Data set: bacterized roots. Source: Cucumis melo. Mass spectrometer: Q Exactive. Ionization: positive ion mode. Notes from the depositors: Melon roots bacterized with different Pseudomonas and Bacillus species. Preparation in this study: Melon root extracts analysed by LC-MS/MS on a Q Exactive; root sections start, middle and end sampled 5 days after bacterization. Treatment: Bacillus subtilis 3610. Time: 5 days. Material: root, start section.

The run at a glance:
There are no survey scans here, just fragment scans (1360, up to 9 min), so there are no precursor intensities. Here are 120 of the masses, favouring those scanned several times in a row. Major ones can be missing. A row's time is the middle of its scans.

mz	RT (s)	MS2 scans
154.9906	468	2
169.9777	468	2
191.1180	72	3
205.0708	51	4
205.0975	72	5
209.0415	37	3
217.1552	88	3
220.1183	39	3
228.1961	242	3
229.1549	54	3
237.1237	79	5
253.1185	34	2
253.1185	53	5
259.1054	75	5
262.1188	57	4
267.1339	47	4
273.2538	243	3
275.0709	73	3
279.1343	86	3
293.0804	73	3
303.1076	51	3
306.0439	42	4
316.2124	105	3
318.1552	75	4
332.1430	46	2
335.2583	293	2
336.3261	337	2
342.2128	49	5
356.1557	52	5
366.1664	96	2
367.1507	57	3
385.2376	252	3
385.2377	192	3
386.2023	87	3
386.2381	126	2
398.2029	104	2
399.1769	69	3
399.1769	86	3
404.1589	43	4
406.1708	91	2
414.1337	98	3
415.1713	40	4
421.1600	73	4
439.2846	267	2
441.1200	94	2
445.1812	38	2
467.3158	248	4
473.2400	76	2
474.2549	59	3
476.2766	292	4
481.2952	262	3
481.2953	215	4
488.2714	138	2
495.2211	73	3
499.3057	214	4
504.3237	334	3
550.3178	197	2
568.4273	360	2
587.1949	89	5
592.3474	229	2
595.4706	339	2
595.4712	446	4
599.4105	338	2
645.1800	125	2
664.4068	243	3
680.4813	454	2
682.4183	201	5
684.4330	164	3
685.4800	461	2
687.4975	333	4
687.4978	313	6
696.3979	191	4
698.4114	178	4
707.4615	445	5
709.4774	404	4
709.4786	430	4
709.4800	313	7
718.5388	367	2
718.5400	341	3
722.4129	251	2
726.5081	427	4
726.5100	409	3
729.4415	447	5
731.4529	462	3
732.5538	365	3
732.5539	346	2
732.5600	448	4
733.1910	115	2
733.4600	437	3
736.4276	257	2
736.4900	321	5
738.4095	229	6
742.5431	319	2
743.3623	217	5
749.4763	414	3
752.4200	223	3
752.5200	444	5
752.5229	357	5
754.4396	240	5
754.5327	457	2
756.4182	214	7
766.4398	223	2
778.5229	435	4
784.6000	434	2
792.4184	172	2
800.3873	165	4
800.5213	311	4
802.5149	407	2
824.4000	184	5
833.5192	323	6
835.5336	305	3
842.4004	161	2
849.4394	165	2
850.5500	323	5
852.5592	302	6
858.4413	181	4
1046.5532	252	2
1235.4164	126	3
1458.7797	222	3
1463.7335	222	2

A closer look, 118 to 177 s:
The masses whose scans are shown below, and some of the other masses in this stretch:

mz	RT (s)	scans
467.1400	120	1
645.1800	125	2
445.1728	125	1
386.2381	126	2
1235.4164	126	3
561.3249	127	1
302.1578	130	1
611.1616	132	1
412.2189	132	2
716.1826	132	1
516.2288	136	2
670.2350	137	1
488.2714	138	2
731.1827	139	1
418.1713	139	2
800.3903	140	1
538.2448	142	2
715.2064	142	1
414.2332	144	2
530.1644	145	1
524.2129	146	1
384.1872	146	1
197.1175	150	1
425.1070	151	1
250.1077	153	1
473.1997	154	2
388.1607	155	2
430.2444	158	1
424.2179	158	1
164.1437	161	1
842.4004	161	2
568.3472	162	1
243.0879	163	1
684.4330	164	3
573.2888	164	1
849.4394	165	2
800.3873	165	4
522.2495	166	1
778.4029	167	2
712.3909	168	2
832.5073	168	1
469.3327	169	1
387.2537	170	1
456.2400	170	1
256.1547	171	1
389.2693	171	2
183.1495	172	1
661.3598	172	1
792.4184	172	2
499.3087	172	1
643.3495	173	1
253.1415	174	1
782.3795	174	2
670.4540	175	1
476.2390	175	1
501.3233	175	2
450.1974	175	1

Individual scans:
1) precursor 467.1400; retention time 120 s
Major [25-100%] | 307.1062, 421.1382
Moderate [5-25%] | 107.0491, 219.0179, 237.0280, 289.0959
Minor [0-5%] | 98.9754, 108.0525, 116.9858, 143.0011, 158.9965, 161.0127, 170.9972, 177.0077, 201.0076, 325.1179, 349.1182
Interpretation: Likely metal adduct ion. (p = 0.72)

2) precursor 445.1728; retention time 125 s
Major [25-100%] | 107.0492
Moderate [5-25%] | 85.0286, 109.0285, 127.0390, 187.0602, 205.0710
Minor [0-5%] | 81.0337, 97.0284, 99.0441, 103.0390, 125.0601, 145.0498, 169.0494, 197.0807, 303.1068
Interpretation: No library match. Candidate ion formulas, none certain: C21H25N4O7+ 0.31; C20H29O11+ 0.20. By mass alone: 127.0390 C6H7O3+, 109.0285 C6H5O2+, 107.0492 C7H7O+, 85.0286 C4H5O2+.

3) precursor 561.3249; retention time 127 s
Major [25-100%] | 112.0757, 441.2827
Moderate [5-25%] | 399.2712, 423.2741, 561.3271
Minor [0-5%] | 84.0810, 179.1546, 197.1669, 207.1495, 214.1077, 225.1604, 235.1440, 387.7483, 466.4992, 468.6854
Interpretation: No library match. No formula scored well. By mass alone: 112.0757 C6H10NO+.

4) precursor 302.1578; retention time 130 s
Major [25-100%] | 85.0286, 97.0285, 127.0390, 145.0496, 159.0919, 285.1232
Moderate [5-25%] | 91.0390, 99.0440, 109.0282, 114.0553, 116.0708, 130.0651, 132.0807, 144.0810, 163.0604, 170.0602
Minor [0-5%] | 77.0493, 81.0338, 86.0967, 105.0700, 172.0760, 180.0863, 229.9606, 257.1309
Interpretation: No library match. No formula scored well. By mass alone: 159.0919 C10H11N2+, 144.0810 C10H10N+, 132.0807 C9H10N+, 130.0651 C9H8N+, 116.0708 C5H10NO2+, 99.0440 C5H7O2+, 97.0285 C5H5O2+, 91.0390 C3H7O3+, 85.0286 C4H5O2+.

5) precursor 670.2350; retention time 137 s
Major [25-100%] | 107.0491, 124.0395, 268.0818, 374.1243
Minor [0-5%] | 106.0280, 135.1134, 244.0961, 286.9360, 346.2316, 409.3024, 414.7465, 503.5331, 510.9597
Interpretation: Best ion formula, uncertain: C30H40NO16+. (p = 0.50).
Peak assignments:
- 374.1243 C19H20NO7+
- 268.0818 C12H14NO6+
- 124.0395 C6H6NO2+
- 107.0491 C7H7O+

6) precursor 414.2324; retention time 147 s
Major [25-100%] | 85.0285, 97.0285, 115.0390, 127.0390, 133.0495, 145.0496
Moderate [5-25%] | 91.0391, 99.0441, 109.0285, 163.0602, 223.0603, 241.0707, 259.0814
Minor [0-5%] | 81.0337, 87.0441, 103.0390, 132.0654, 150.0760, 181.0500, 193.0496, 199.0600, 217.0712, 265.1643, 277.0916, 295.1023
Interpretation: C17H36NO10+; most likely C17H32O10 as [M+NH4]+. No structure assigned. (p = 1.00). Likely class: Fatty Acyls.
Ranked candidates for C17H32O10 [M+NH4]+:
- hexyl 6-O-pentopyranosylhexopyranoside, CCCCCCOC1OC(COC2OCC(O)C(O)C2O)C(O)C(O)C1O (0.42)
- 1-Hexanol arabinosylglucoside, CCCCCCOC1OC(COC2OC(CO)C(O)C2O)C(O)C(O)C1O (0.09)
- not listed (0.49)
Peak assignments:
- 223.0603 C11H11O5+
- 163.0602 C6H11O5+
- 145.0496 C6H9O4+
- 133.0495 C5H9O4+
- 127.0390 C6H7O3+
- 115.0390 C5H7O3+
- 109.0285 C6H5O2+
- 99.0441 C5H7O2+
- 97.0285 C5H5O2+
- 91.0391 C3H7O3+
- 85.0285 C4H5O2+

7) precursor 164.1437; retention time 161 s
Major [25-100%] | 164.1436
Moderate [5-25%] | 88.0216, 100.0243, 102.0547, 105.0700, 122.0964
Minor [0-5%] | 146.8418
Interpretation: Best ion formula, uncertain: C11H18N+.

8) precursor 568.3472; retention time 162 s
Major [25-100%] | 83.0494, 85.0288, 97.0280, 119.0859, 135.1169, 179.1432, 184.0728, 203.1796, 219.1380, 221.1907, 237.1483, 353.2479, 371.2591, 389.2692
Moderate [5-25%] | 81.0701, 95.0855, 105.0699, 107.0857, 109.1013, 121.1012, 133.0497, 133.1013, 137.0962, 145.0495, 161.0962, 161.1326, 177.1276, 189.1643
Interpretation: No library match. Candidate ion formulas, none certain: C30H50NO9+ 0.43. By mass alone: 161.1326 C12H17+, 137.0962 C9H13O+, 135.1169 C10H15+, 133.1013 C10H13+, 121.1012 C9H13+, 119.0859 C9H11+, 109.1013 C8H13+, 107.0857 C8H11+, 105.0699 C8H9+, 95.0855 C7H11+, 85.0288 C4H5O2+, 83.0494 C5H7O+, 81.0701 C6H9+.

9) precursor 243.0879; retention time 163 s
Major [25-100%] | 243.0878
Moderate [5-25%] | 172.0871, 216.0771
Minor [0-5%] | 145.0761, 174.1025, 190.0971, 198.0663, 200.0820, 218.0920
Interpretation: lumichrome, C12H10N4O2, [M+H]+, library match (level 2). SMILES Cc1cc2nc3nc(O)nc(O)c3nc2cc1C Stereochemistry is not determined. (Organoheterocyclic compounds / Pteridines and derivatives).
Peak assignments:
- 243.0878 C12H11N4O2+ precursor
- 216.0771 C11H10N3O2+ loss of HCN
- 200.0820 C11H10N3O+ loss of HNCO
- 198.0663 C11H8N3O+ loss of CH3NO
- 172.0871 C10H10N3+ loss of C2HNO2

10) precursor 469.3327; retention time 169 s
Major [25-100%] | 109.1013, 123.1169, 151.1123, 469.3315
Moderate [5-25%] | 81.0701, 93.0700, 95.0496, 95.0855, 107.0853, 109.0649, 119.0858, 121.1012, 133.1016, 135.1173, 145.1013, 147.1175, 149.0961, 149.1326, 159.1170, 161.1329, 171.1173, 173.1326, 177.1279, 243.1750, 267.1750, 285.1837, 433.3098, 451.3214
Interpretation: Ion formula C30H45O4+; adduct and structure open. (p = 1.00). Likely class: Prenol lipids.
Peak assignments:
- 469.3315 C30H45O4+ precursor
- 451.3214 C30H43O3+ loss of H2O
- 433.3098 C30H41O2+ loss of 2 H2O
- 285.1837 C19H25O2+
- 267.1750 C19H23O+
- 243.1750 C17H23O+
- 177.1279 C12H17O+
- 173.1326 C13H17+
- 171.1173 C13H15+
- 161.1329 C12H17+
- 159.1170 C12H15+
- 151.1123 C10H15O+
- 149.1326 C11H17+
- 149.0961 C10H13O+
- 147.1175 C11H15+
- 145.1013 C11H13+
- 135.1173 C10H15+
- 133.1016 C10H13+
- 123.1169 C9H15+
- 121.1012 C9H13+
- 119.0858 C9H11+
- 109.1013 C8H13+
- 109.0649 C7H9O+
- 107.0853 C8H11+
- 95.0855 C7H11+
- 95.0496 C6H7O+
- 93.0700 C7H9+
- 81.0701 C6H9+

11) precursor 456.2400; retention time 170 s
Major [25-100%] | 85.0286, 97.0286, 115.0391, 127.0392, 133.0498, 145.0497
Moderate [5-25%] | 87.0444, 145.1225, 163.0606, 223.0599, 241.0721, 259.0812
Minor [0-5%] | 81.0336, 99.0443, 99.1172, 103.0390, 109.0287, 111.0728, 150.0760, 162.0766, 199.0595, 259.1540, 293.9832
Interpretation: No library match. Candidate ion formulas, none certain: C26H34NO6+ 0.19. By mass alone: 145.1225 C8H17O2+, 127.0392 C6H7O3+, 115.0391 C5H7O3+, 97.0286 C5H5O2+, 87.0444 C4H7O2+, 85.0286 C4H5O2+.

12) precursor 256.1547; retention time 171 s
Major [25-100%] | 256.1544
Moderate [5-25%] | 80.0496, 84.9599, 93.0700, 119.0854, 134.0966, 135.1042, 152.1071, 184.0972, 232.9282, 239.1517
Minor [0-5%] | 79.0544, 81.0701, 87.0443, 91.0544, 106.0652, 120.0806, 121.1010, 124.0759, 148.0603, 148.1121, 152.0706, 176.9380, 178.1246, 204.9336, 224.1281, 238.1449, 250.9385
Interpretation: C13H22NO4+; most likely C13H21NO4 as [M+H]+. No structure assigned. (p = 0.74).
Peak assignments:
- 256.1544 C13H22NO4+ precursor
- 239.1517 C13H21NO3+•
- 238.1449 C13H20NO3+ loss of H2O
- 224.1281 C12H18NO3+ loss of CH4O
- 184.0972 C9H14NO3+ loss of C4H8O
- 152.1071 C9H14NO+
- 152.0706 C8H10NO2+
- 148.1121 C10H14N+
- 148.0603 C5H10NO4+
- 135.1042 C9H13N+•
- 134.0966 C9H12N+
- 124.0759 C7H10NO+
- 121.1010 C9H13+
- 120.0806 C8H10N+
- 119.0854 C9H11+
- 106.0652 C7H8N+
- 93.0700 C7H9+
- 91.0544 C7H7+
- 87.0443 C4H7O2+
- 81.0701 C6H9+
- 80.0496 C5H6N+
- 79.0544 C6H7+

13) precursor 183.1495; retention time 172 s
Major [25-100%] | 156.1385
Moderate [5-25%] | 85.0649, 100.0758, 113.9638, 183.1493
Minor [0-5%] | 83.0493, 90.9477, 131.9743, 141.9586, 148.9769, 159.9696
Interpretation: C10H19N2O+; most likely C10H18N2O as [M+H]+. No structure assigned. (p = 0.94).
Peak assignments:
- 183.1493 C10H19N2O+ precursor
- 156.1385 C9H18NO+ loss of HCN
- 100.0758 C5H10NO+ loss of C5H9N
- 85.0649 C5H9O+ loss of C5H10N2

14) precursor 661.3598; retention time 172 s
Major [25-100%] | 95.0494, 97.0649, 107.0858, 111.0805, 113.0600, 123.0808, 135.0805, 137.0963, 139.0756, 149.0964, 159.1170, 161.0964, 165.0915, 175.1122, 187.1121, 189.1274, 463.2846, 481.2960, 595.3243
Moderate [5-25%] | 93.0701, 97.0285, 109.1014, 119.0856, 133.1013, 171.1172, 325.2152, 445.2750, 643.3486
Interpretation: C36H53O11+; most likely C36H52O11 as [M+H]+. No structure assigned. (p = 0.71). Likely class: Steroids and steroid derivatives.
Peak assignments:
- 643.3486 C36H51O10+ loss of H2O
- 595.3243 C35H47O8+
- 481.2960 C30H41O5+
- 463.2846 C30H39O4+
- 325.2152 C22H29O2+
- 189.1274 C13H17O+
- 187.1121 C13H15O+
- 175.1122 C12H15O+
- 171.1172 C13H15+
- 165.0915 C10H13O2+
- 161.0964 C11H13O+
- 159.1170 C12H15+
- 149.0964 C10H13O+
- 139.0756 C8H11O2+
- 137.0963 C9H13O+
- 135.0805 C9H11O+
- 133.1013 C10H13+
- 123.0808 C8H11O+
- 119.0856 C9H11+
- 113.0600 C6H9O2+
- 111.0805 C7H11O+
- 109.1014 C8H13+
- 107.0858 C8H11+
- 97.0649 C6H9O+
- 97.0285 C5H5O2+
- 95.0494 C6H7O+
- 93.0701 C7H9+

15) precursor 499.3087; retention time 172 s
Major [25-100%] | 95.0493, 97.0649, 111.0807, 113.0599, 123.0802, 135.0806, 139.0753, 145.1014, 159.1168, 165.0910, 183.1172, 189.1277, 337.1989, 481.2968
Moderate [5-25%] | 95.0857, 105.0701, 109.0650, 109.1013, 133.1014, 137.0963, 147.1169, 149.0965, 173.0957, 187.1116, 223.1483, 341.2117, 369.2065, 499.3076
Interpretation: Ion formula C30H43O6+; adduct and structure open. (p = 1.00). Likely class: Steroids and steroid derivatives.
Peak assignments:
- 499.3076 C30H43O6+ precursor
- 481.2968 C30H41O5+ loss of H2O
- 369.2065 C23H29O4+
- 341.2117 C22H29O3+
- 223.1483 C17H19+
- 189.1277 C13H17O+
- 187.1116 C13H15O+
- 183.1172 C14H15+
- 173.0957 C12H13O+
- 165.0910 C10H13O2+
- 159.1168 C12H15+
- 149.0965 C10H13O+
- 147.1169 C11H15+
- 145.1014 C11H13+
- 139.0753 C8H11O2+
- 137.0963 C9H13O+
- 135.0806 C9H11O+
- 133.1014 C10H13+
- 123.0802 C8H11O+
- 113.0599 C6H9O2+
- 111.0807 C7H11O+
- 109.1013 C8H13+
- 109.0650 C7H9O+
- 105.0701 C8H9+
- 97.0649 C6H9O+
- 95.0857 C7H11+
- 95.0493 C6H7O+

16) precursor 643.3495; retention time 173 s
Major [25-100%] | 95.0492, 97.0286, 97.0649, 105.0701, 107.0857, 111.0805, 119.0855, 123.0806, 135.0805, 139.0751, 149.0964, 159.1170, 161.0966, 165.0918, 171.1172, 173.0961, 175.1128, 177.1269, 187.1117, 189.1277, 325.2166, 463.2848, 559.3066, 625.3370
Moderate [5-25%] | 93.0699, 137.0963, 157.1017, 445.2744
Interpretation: Elutes with scan 14, and together they fit one molecule, C36H52O11, as [M+H]+ there and [M+H-H2O]+ here. So this ion is probably C36H51O10+.
Peak assignments:
- 625.3370 C36H49O9+ loss of H2O
- 559.3066 C35H43O6+
- 463.2848 C30H39O4+
- 445.2744 C30H37O3+
- 325.2166 C22H29O2+
- 189.1277 C13H17O+
- 187.1117 C13H15O+
- 177.1269 C12H17O+
- 175.1128 C12H15O+
- 173.0961 C12H13O+
- 171.1172 C13H15+
- 165.0918 C10H13O2+
- 161.0966 C11H13O+
- 159.1170 C12H15+
- 157.1017 C12H13+
- 149.0964 C10H13O+
- 139.0751 C8H11O2+
- 137.0963 C9H13O+
- 135.0805 C9H11O+
- 123.0806 C8H11O+
- 119.0855 C9H11+
- 111.0805 C7H11O+
- 107.0857 C8H11+
- 105.0701 C8H9+
- 97.0649 C6H9O+
- 97.0286 C5H5O2+
- 95.0492 C6H7O+
- 93.0699 C7H9+

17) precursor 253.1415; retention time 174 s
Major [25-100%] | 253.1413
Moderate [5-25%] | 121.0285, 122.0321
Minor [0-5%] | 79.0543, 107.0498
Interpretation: Best ion formula, uncertain: C12H22NaO4+.

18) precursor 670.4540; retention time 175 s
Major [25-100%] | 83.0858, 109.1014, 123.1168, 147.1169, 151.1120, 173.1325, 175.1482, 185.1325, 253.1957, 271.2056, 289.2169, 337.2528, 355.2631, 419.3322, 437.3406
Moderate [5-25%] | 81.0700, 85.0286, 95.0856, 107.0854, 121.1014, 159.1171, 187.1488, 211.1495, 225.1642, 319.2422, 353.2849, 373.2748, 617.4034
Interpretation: C36H64NO10+; most likely C36H60O10 as [M+NH4]+. No structure assigned. A better scan would help confirm this. (p = 0.78).
Peak assignments:
- 617.4034 C36H57O8+ loss of 2 H2O + NH3
- 373.2748 C24H37O3+
- 355.2631 C24H35O2+
- 353.2849 C25H37O+
- 337.2528 C24H33O+
- 319.2422 C24H31+
- 289.2169 C19H29O2+
- 271.2056 C19H27O+
- 253.1957 C19H25+
- 225.1642 C17H21+
- 187.1488 C14H19+
- 185.1325 C14H17+
- 175.1482 C13H19+
- 173.1325 C13H17+
- 159.1171 C12H15+
- 151.1120 C10H15O+
- 147.1169 C11H15+
- 123.1168 C9H15+
- 121.1014 C9H13+
- 109.1014 C8H13+
- 107.0854 C8H11+
- 95.0856 C7H11+
- 85.0286 C4H5O2+
- 83.0858 C6H11+
- 81.0700 C6H9+

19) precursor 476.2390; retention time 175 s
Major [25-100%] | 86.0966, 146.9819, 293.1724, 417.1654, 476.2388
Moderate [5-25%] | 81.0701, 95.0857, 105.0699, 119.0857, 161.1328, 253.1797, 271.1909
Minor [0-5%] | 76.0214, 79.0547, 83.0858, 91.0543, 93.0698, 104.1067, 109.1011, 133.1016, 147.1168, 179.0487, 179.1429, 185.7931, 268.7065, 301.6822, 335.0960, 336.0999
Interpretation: Tentatively the lipid PC 12:0 (C20H40NO8P, [M+Na]+). (p = 0.61).
Peak assignments:
- 476.2388 C20H40NNaO8P+ precursor
- 417.1654 C17H31NaO8P+ loss of C3H9N
- 293.1724 C15H26NaO4+
- 271.1909 C15H27O4+
- 253.1797 C15H25O3+
- 161.1328 C12H17+
- 146.9819 C2H5NaO4P+
- 119.0857 C9H11+
- 105.0699 C8H9+
- 95.0857 C7H11+
- 86.0966 C5H12N+
- 81.0701 C6H9+

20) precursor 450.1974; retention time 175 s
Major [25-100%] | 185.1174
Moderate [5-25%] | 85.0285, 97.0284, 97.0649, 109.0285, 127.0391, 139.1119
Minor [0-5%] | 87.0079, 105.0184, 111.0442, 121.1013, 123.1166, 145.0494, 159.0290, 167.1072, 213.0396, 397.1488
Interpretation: C19H32NO11+; most likely C19H28O11 as [M+NH4]+. No structure assigned. (p = 0.99).
Peak assignments:
- 185.1174 C10H17O3+
- 139.1119 C9H15O+
- 127.0391 C6H7O3+
- 109.0285 C6H5O2+
- 105.0184 C3H5O4+
- 97.0649 C6H9O+
- 97.0284 C5H5O2+
- 85.0285 C4H5O2+

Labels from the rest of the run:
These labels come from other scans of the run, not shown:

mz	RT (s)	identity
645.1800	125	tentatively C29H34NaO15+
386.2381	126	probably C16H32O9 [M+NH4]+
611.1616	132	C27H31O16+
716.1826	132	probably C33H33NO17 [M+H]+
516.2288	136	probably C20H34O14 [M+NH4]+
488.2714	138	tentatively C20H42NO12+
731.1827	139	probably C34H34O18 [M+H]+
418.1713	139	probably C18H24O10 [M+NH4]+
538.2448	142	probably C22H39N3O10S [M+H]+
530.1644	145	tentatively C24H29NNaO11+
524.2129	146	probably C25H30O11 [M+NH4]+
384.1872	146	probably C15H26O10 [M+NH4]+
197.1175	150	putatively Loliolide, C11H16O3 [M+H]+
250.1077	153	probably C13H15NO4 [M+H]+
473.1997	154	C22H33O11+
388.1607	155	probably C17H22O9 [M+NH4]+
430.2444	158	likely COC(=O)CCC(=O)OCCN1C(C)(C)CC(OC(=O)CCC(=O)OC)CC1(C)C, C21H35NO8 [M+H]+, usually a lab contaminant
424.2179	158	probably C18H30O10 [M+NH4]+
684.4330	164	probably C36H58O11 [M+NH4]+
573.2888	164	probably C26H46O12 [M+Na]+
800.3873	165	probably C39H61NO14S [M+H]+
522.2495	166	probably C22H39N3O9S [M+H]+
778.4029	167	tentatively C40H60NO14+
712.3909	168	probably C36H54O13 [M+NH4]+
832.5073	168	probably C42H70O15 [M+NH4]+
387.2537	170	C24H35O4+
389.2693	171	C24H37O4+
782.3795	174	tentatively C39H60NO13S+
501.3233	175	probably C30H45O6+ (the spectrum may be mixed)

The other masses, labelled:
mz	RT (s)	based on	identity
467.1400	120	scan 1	probably a metal adduct ion
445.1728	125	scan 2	unknown
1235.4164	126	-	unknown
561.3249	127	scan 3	unknown
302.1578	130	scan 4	unknown
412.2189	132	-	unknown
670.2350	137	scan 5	tentatively C30H40NO16+
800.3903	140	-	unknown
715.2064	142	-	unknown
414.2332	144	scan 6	probably C17H32O10 [M+NH4]+
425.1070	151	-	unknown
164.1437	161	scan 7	tentatively C11H18N+
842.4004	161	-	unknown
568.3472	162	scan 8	unknown
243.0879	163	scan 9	putatively lumichrome, C12H10N4O2 [M+H]+
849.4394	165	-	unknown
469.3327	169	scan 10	C30H45O4+
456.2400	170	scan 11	unknown
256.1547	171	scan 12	probably C13H21NO4 [M+H]+
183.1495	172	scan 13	probably C10H18N2O [M+H]+
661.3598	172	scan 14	probably C36H52O11 [M+H]+
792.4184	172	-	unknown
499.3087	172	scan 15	C30H43O6+
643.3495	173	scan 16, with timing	probably [M+H-H2O]+ of the molecule that gives 661.3598 (C36H52O11)
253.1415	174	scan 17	tentatively C12H22NaO4+
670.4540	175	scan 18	probably C36H60O10 [M+NH4]+
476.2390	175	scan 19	tentatively PC 12:0, C20H40NO8P [M+Na]+
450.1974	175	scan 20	probably C19H28O11 [M+NH4]+

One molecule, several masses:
- At 172 s, 2 masses probably come from one molecule, C36H52O11: 661.3598 [M+H]+ and 643.3495 [M+H-H2O]+.